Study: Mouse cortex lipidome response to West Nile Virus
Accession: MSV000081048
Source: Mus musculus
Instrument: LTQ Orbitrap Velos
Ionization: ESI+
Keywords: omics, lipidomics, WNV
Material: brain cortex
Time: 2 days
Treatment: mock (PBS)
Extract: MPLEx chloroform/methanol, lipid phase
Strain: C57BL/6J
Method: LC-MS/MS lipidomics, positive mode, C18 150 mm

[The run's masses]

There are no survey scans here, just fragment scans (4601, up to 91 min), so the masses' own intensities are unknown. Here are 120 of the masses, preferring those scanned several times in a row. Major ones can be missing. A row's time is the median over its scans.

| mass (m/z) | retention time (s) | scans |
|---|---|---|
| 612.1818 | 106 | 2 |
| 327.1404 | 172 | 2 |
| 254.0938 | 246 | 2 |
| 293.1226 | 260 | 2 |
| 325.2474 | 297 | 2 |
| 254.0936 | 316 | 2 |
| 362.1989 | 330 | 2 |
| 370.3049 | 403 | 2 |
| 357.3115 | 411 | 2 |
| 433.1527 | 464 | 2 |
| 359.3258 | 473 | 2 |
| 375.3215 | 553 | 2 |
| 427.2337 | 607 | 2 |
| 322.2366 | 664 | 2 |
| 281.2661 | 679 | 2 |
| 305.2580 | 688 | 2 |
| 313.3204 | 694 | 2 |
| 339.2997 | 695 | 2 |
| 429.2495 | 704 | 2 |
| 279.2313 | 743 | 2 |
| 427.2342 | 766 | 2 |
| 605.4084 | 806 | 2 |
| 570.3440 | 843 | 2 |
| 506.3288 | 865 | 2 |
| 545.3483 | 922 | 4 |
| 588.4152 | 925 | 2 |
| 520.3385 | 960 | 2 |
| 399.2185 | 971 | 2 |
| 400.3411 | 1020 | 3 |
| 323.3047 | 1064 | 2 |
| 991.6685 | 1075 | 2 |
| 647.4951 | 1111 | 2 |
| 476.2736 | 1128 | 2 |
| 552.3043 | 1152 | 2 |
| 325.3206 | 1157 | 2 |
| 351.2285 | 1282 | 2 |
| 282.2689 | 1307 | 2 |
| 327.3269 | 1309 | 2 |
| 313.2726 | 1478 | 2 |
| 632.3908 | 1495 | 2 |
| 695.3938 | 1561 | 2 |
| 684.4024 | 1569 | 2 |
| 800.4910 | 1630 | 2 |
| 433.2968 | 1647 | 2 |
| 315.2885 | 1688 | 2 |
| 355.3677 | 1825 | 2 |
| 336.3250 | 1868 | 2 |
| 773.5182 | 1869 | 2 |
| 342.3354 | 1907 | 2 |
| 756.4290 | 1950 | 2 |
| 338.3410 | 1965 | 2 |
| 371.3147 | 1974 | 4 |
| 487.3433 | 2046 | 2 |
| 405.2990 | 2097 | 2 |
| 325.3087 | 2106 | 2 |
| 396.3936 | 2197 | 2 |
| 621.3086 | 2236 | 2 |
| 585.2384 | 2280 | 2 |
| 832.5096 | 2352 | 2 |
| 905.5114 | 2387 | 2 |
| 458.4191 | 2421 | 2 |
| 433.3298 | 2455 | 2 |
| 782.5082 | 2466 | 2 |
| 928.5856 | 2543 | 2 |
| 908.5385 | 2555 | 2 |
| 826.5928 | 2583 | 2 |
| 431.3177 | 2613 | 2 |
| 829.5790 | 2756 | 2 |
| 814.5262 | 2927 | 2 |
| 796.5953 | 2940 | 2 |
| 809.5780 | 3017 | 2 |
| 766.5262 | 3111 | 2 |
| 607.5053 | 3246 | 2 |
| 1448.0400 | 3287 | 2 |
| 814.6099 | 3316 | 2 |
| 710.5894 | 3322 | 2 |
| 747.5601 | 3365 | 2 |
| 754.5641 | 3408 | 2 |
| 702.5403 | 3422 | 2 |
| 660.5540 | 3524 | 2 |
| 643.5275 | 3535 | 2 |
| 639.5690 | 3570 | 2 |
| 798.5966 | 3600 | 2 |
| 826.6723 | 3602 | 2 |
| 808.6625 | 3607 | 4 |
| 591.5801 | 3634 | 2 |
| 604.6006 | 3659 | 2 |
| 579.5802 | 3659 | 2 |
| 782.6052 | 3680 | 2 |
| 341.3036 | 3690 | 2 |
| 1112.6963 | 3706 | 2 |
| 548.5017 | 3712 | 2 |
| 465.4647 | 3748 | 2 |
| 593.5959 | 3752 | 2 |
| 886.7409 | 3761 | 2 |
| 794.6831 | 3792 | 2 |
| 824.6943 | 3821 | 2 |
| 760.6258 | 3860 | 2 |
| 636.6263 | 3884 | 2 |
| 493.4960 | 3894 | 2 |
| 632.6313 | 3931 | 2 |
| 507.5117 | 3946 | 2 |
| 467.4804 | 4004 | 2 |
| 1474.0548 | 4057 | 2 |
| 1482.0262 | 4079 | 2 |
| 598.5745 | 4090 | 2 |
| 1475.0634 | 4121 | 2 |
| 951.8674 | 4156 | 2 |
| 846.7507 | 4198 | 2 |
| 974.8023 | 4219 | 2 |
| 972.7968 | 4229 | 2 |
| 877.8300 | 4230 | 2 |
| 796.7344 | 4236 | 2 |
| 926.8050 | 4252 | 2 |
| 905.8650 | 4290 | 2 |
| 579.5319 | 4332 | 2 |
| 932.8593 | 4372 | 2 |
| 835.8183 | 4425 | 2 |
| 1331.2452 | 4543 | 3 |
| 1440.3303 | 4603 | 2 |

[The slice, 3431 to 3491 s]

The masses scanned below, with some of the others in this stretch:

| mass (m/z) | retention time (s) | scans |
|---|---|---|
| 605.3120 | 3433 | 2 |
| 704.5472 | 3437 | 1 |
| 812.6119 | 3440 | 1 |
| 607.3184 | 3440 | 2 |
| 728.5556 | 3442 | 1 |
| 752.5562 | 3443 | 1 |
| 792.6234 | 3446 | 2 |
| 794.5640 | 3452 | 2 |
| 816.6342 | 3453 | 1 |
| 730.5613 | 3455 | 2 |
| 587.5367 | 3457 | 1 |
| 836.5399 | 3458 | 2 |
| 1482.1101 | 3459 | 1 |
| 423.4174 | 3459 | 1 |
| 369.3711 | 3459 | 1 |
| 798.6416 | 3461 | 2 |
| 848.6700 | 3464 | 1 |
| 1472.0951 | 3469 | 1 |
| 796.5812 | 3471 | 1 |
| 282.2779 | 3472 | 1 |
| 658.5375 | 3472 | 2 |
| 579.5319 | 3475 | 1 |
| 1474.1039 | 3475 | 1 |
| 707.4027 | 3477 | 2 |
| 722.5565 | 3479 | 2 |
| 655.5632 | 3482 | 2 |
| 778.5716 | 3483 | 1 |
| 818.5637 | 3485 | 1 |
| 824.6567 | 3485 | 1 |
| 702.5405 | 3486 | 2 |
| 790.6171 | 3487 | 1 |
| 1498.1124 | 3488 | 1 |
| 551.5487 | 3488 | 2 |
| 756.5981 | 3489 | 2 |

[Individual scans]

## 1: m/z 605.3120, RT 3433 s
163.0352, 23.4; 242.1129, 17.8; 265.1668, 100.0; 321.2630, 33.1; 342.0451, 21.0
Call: The ion is C33H51O6P2+. This scan alone may not settle the call.

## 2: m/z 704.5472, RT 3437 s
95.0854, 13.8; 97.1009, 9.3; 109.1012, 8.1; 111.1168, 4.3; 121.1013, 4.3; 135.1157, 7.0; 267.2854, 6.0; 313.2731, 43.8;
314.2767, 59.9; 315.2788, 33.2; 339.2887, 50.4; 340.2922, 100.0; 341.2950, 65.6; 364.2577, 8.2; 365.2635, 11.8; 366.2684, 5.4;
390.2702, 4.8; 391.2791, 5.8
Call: Ion formula probably C39H77NO7P+. The selected precursor is its M+2 isotope peak.

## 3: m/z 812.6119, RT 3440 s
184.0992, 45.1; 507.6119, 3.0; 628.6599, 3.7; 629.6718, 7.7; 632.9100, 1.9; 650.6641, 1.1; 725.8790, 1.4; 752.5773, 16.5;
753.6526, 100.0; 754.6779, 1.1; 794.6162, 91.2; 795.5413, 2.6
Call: Ion formula probably C46H87NO8P+. This scan alone may not settle the call. Some main peaks are unassigned, so the spectrum may be mixed.

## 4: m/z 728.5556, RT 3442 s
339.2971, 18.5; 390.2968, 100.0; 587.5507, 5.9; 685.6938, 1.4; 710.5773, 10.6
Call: Ion formula probably C41H79NO7P+. This scan alone may not settle the call.

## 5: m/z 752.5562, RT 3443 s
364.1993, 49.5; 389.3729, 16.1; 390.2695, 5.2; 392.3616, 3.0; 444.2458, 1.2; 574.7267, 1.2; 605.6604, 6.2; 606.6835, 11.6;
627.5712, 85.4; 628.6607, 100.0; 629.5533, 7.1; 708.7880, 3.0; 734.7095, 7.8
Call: Ion formula probably C43H79NO7P+.
Fragment ions: 627.5712 C42H75O3+

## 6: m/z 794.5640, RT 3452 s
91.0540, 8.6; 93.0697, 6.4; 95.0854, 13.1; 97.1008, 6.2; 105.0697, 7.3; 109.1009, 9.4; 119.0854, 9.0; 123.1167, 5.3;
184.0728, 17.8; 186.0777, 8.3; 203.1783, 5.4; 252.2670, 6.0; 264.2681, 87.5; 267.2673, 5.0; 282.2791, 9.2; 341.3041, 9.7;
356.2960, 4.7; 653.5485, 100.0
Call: Ion formula probably C45H81NO8P+.
Fragment ions: 91.0540 C7H7+ | 93.0697 C7H9+ | 95.0854 C7H11+ | 97.1008 C7H13+ | 105.0697 C8H9+ | 109.1009 C8H13+ | 119.0854 C9H11+ | 123.1167 C9H15+ | 184.0728 C5H15NO4P+ | 203.1783 C15H23+ | 264.2681 C18H34N+ | 267.2673 C18H35O+ | 282.2791 C18H36NO+ | 341.3041 C21H41O3+ | 356.2960 C24H38NO+ | 653.5485 C43H73O4+

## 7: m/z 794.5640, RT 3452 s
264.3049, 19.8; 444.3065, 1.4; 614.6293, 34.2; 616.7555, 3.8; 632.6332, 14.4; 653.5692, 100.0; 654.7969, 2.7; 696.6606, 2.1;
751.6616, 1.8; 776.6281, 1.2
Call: Ion formula probably C45H81NO8P+. This scan alone may not settle the call.

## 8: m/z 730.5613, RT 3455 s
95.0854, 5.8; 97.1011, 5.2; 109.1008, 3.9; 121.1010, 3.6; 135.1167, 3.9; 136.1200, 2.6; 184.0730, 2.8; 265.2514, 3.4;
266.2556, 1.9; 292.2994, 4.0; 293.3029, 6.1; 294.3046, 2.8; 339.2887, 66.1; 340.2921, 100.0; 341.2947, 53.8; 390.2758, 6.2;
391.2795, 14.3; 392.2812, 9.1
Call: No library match. Formula: undetermined. Small ions: 97.1011 C7H13+, 95.0854 C7H11+.

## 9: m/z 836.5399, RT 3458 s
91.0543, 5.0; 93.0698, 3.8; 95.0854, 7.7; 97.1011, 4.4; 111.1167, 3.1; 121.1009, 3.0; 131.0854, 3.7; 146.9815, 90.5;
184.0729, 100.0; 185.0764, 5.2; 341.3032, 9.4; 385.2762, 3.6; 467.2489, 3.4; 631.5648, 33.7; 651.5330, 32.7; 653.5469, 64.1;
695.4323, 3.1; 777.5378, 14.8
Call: A weak lead: PS 40:6, C46H78NO10P, [M+H]+.
Fragment ions: 91.0543 C7H7+ | 95.0854 C7H11+ | 97.1011 C7H13+ | 184.0729 C5H15NO4P+ | 341.3032 C21H41O3+ | 631.5648 C41H75O4+ | 653.5469 C43H73O4+

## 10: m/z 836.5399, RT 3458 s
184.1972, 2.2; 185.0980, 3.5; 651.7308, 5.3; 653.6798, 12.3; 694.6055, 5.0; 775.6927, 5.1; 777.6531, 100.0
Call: Ion formula probably C46H79NO10P+. This scan alone may not settle the call. Some main peaks are unassigned, so the spectrum may be mixed.

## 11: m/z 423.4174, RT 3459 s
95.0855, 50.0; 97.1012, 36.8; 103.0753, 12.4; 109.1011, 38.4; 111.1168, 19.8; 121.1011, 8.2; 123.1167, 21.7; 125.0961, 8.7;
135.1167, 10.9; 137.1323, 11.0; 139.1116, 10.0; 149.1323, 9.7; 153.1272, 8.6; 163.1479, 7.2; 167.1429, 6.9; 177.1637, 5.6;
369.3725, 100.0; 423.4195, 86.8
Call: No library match. Tentative formulas, best first: C28H55O2+, score 0.87. Under C28H55O2+: peaks explained: 369.3725 C24H49O2+, 177.1637 C13H21+, 167.1429 C11H19O+, 163.1479 C12H19+, 153.1272 C10H17O+, 149.1323 C11H17+, 139.1116 C9H15O+, 137.1323 C10H17+, 135.1167 C10H15+, 125.0961 C8H13O+, 123.1167 C9H15+, 121.1011 C9H13+, 111.1168 C8H15+, 109.1011 C8H13+, 103.0753 C5H11O2+, 97.1012 C7H13+, 95.0855 C7H11+.

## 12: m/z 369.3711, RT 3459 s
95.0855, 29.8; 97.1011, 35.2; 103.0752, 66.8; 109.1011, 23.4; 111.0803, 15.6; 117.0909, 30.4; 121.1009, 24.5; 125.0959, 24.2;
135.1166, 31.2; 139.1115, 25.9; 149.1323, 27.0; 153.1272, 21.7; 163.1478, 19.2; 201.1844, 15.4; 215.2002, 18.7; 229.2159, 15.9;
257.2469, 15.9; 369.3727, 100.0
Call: Ion formula probably C24H49O2+. Class: Fatty Acyls.
Fragment ions: 95.0855 C7H11+ | 97.1011 C7H13+ | 103.0752 C5H11O2+ | 109.1011 C8H13+ | 111.0803 C7H11O+ | 117.0909 C6H13O2+ | 121.1009 C9H13+ | 125.0959 C8H13O+ | 135.1166 C10H15+ | 139.1115 C9H15O+ | 149.1323 C11H17+ | 153.1272 C10H17O+ | 163.1478 C12H19+ | 201.1844 C12H25O2+ | 215.2002 C13H27O2+ | 229.2159 C14H29O2+ | 257.2469 C16H33O2+ | 369.3727 C24H49O2+ (precursor)

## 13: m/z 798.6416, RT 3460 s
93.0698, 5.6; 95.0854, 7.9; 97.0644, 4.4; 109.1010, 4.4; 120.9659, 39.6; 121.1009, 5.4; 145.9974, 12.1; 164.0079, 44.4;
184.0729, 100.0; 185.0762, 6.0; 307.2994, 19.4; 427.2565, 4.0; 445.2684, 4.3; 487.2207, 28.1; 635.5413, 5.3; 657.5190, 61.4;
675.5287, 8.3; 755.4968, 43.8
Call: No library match. Formula: undetermined. Small ions: 121.1009 C9H13+, 95.0854 C7H11+, 93.0698 C7H9+.

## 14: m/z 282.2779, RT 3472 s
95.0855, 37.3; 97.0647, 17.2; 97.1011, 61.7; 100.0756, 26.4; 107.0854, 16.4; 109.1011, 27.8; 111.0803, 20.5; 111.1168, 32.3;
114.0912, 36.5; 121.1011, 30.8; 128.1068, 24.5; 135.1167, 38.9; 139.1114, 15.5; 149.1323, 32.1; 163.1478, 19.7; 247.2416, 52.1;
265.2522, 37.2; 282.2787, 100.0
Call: A weak lead: FA 18:1 amide, C18H35NO, [M+H]+.
Fragment ions: 95.0855 C7H11+ | 97.0647 C6H9O+ | 97.1011 C7H13+ | 100.0756 C5H10NO+ | 107.0854 C8H11+ | 109.1011 C8H13+ | 111.0803 C7H11O+ | 111.1168 C8H15+ | 114.0912 C6H12NO+ | 121.1011 C9H13+ | 128.1068 C7H14NO+ | 135.1167 C10H15+ | 139.1114 C9H15O+ | 149.1323 C11H17+ | 247.2416 C18H31+ (loss of H2O + NH3) | 265.2522 C18H33O+ (loss of NH3) | 282.2787 C18H36NO+ (precursor)

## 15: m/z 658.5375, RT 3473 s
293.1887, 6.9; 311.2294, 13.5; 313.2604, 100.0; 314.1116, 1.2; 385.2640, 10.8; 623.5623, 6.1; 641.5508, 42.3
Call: The ion is C41H72NO5+. This scan alone may not settle the call.
Fragment ions: 293.1887 C21H25O+

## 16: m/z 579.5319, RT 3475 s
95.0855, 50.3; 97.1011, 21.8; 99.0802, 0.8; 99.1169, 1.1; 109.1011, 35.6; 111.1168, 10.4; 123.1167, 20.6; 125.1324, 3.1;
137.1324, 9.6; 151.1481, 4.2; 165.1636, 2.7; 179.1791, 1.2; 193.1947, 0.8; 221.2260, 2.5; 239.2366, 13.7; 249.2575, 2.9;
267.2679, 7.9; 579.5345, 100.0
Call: The ion is C37H71O4+. Class: Glycerolipids.
Fragment ions: 95.0855 C7H11+ | 97.1011 C7H13+ | 109.1011 C8H13+ | 111.1168 C8H15+ | 123.1167 C9H15+ | 125.1324 C9H17+ | 137.1324 C10H17+ | 151.1481 C11H19+ | 165.1636 C12H21+ | 221.2260 C16H29+ | 239.2366 C16H31O+ | 249.2575 C18H33+ | 267.2679 C18H35O+ | 579.5345 C37H71O4+ (precursor)

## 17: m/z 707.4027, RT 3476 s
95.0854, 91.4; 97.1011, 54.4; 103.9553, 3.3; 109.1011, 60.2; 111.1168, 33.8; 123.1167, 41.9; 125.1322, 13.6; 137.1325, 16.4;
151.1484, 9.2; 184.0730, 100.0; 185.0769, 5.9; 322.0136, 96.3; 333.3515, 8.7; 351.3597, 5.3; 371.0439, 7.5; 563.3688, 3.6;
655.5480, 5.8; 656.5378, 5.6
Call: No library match. Tentative formulas, best first: C44H55N2O6+, score 0.12. Small ions: 151.1484 C11H19+, 137.1325 C10H17+, 125.1322 C9H17+, 123.1167 C9H15+, 111.1168 C8H15+, 109.1011 C8H13+, 97.1011 C7H13+, 95.0854 C7H11+.

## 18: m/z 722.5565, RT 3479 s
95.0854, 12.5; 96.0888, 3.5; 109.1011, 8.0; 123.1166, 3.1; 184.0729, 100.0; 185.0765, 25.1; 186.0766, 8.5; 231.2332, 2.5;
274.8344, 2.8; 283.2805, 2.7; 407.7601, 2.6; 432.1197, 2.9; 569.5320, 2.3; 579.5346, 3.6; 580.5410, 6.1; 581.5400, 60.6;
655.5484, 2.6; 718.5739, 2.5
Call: Ion formula probably C39H79NO8P+. The selected precursor is its M+2 isotope peak.

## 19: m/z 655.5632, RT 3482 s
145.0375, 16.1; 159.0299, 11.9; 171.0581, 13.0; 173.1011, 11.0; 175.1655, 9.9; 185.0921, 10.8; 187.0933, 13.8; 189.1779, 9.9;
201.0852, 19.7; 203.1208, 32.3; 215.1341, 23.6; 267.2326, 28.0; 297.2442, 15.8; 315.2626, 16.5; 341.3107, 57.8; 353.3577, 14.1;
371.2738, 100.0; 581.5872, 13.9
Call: The ion is C43H75O4+. This scan alone may not settle the call.

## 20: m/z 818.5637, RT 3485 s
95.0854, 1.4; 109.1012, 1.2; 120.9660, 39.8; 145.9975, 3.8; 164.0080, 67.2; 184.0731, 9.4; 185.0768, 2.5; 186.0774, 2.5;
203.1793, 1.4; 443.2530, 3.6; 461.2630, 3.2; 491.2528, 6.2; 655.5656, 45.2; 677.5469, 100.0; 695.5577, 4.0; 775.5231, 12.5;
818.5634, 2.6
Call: The ion is C45H82NNaO8P+. Class: Glycerophospholipids.
Fragment ions: 164.0080 C2H8NNaO4P+ | 491.2528 C25H41NaO6P+ | 677.5469 C43H74NaO4+ | 775.5231 C43H77NaO8P+ (loss of C2H5N) | 818.5634 C45H82NNaO8P+ (precursor)

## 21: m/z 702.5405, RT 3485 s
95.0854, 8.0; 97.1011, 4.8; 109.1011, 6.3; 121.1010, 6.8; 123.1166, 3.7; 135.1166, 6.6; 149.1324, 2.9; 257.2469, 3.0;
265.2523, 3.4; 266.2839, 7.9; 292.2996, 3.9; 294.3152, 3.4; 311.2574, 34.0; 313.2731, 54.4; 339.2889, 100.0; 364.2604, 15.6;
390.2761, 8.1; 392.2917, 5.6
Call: Ion C39H77NO7P+, likely [M+H]+ of C39H76NO7P; structure open. Class: Glycerophospholipids.
Fragment ions: 95.0854 C7H11+ | 97.1011 C7H13+ | 109.1011 C8H13+ | 121.1010 C9H13+ | 135.1166 C10H15+ | 266.2839 C18H36N+ | 311.2574 C19H35O3+ | 313.2731 C19H37O3+ | 339.2889 C21H39O3+ | 364.2604 C18H39NO4P+ | 390.2761 C20H41NO4P+ | 392.2917 C20H43NO4P+

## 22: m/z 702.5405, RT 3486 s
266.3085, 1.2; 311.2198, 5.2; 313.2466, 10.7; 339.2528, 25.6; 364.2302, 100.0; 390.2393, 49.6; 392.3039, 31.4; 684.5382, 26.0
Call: Ion formula probably C39H77NO7P+.
Fragment ions: 339.2528 C20H35O4+ | 390.2393 C19H37NO5P+

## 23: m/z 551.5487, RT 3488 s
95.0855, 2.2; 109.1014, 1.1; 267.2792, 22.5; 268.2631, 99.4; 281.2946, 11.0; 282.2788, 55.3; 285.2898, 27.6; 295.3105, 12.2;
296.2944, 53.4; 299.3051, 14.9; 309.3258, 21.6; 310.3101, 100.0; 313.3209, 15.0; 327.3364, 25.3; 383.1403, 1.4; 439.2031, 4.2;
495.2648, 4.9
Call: Tentatively N-[2-(hexadecanoylamino)ethyl]heptadecanamide, CCCCCCCCCCCCCCCCC(=O)NCCNC(=O)CCCCCCCCCCCCCCC or a related isomer (C35H70N2O2, [M+H]+).
Fragment ions: 267.2792 C17H35N2+ | 268.2631 C17H34NO+ | 281.2946 C18H37N2+ | 282.2788 C18H36NO+ | 285.2898 C17H37N2O+ | 295.3105 C19H39N2+ | 296.2944 C19H38NO+ | 299.3051 C18H39N2O+ | 309.3258 C20H41N2+ | 310.3101 C20H40NO+ | 313.3209 C19H41N2O+ | 327.3364 C20H43N2O+

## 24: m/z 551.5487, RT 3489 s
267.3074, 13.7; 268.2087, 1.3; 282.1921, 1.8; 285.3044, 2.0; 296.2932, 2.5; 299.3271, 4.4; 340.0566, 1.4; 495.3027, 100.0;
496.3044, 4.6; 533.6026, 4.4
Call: The ion is C35H71N2O2+. This scan alone may not settle the call. Some main peaks are unassigned, so the spectrum may be mixed.

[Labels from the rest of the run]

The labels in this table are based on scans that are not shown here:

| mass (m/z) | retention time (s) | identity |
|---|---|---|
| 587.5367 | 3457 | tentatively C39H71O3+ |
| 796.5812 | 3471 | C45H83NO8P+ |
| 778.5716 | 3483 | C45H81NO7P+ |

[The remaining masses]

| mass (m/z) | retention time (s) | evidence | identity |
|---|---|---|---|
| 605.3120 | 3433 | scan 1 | probably C33H51O6P2+ |
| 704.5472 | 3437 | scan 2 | perhaps an isotope peak of C39H77NO7P+ |
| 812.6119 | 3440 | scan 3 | tentatively C46H87NO8P+ (the spectrum may be mixed) |
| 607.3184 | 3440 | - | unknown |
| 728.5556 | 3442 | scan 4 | tentatively C41H79NO7P+ |
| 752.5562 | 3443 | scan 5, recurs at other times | tentatively C43H79NO7P+ (perhaps background, or a peak's tail) |
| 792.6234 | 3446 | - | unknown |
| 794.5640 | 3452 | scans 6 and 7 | tentatively C45H81NO8P+ |
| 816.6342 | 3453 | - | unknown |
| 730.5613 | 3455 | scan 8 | unknown |
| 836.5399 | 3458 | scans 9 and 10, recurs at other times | tentatively PS 40:6, C46H78NO10P [M+H]+ (perhaps background, or a peak's tail) |
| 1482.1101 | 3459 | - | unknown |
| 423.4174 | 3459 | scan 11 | unknown |
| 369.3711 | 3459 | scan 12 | tentatively C24H49O2+ |
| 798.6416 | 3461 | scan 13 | unknown |
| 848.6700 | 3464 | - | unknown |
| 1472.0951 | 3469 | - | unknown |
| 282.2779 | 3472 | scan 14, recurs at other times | tentatively FA 18:1 amide, C18H35NO [M+H]+, usually a lab contaminant (perhaps background, or a peak's tail) |
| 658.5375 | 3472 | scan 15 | probably C41H72NO5+ |
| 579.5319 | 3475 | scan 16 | C37H71O4+ |
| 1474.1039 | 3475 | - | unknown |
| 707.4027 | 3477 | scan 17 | unknown |
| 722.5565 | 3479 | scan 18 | perhaps an isotope peak of C39H79NO8P+ |
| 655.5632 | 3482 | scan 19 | probably C43H75O4+ |
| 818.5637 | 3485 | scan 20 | C45H82NNaO8P+ |
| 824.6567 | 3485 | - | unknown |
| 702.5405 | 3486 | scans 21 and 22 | probably C39H76NO7P [M+H]+ |
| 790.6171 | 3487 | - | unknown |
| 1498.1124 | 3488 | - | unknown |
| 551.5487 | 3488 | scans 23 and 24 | tentatively N-[2-(hexadecanoylamino)ethyl]heptadecanamide or an isomer, C35H70N2O2 [M+H]+, usually a lab contaminant |
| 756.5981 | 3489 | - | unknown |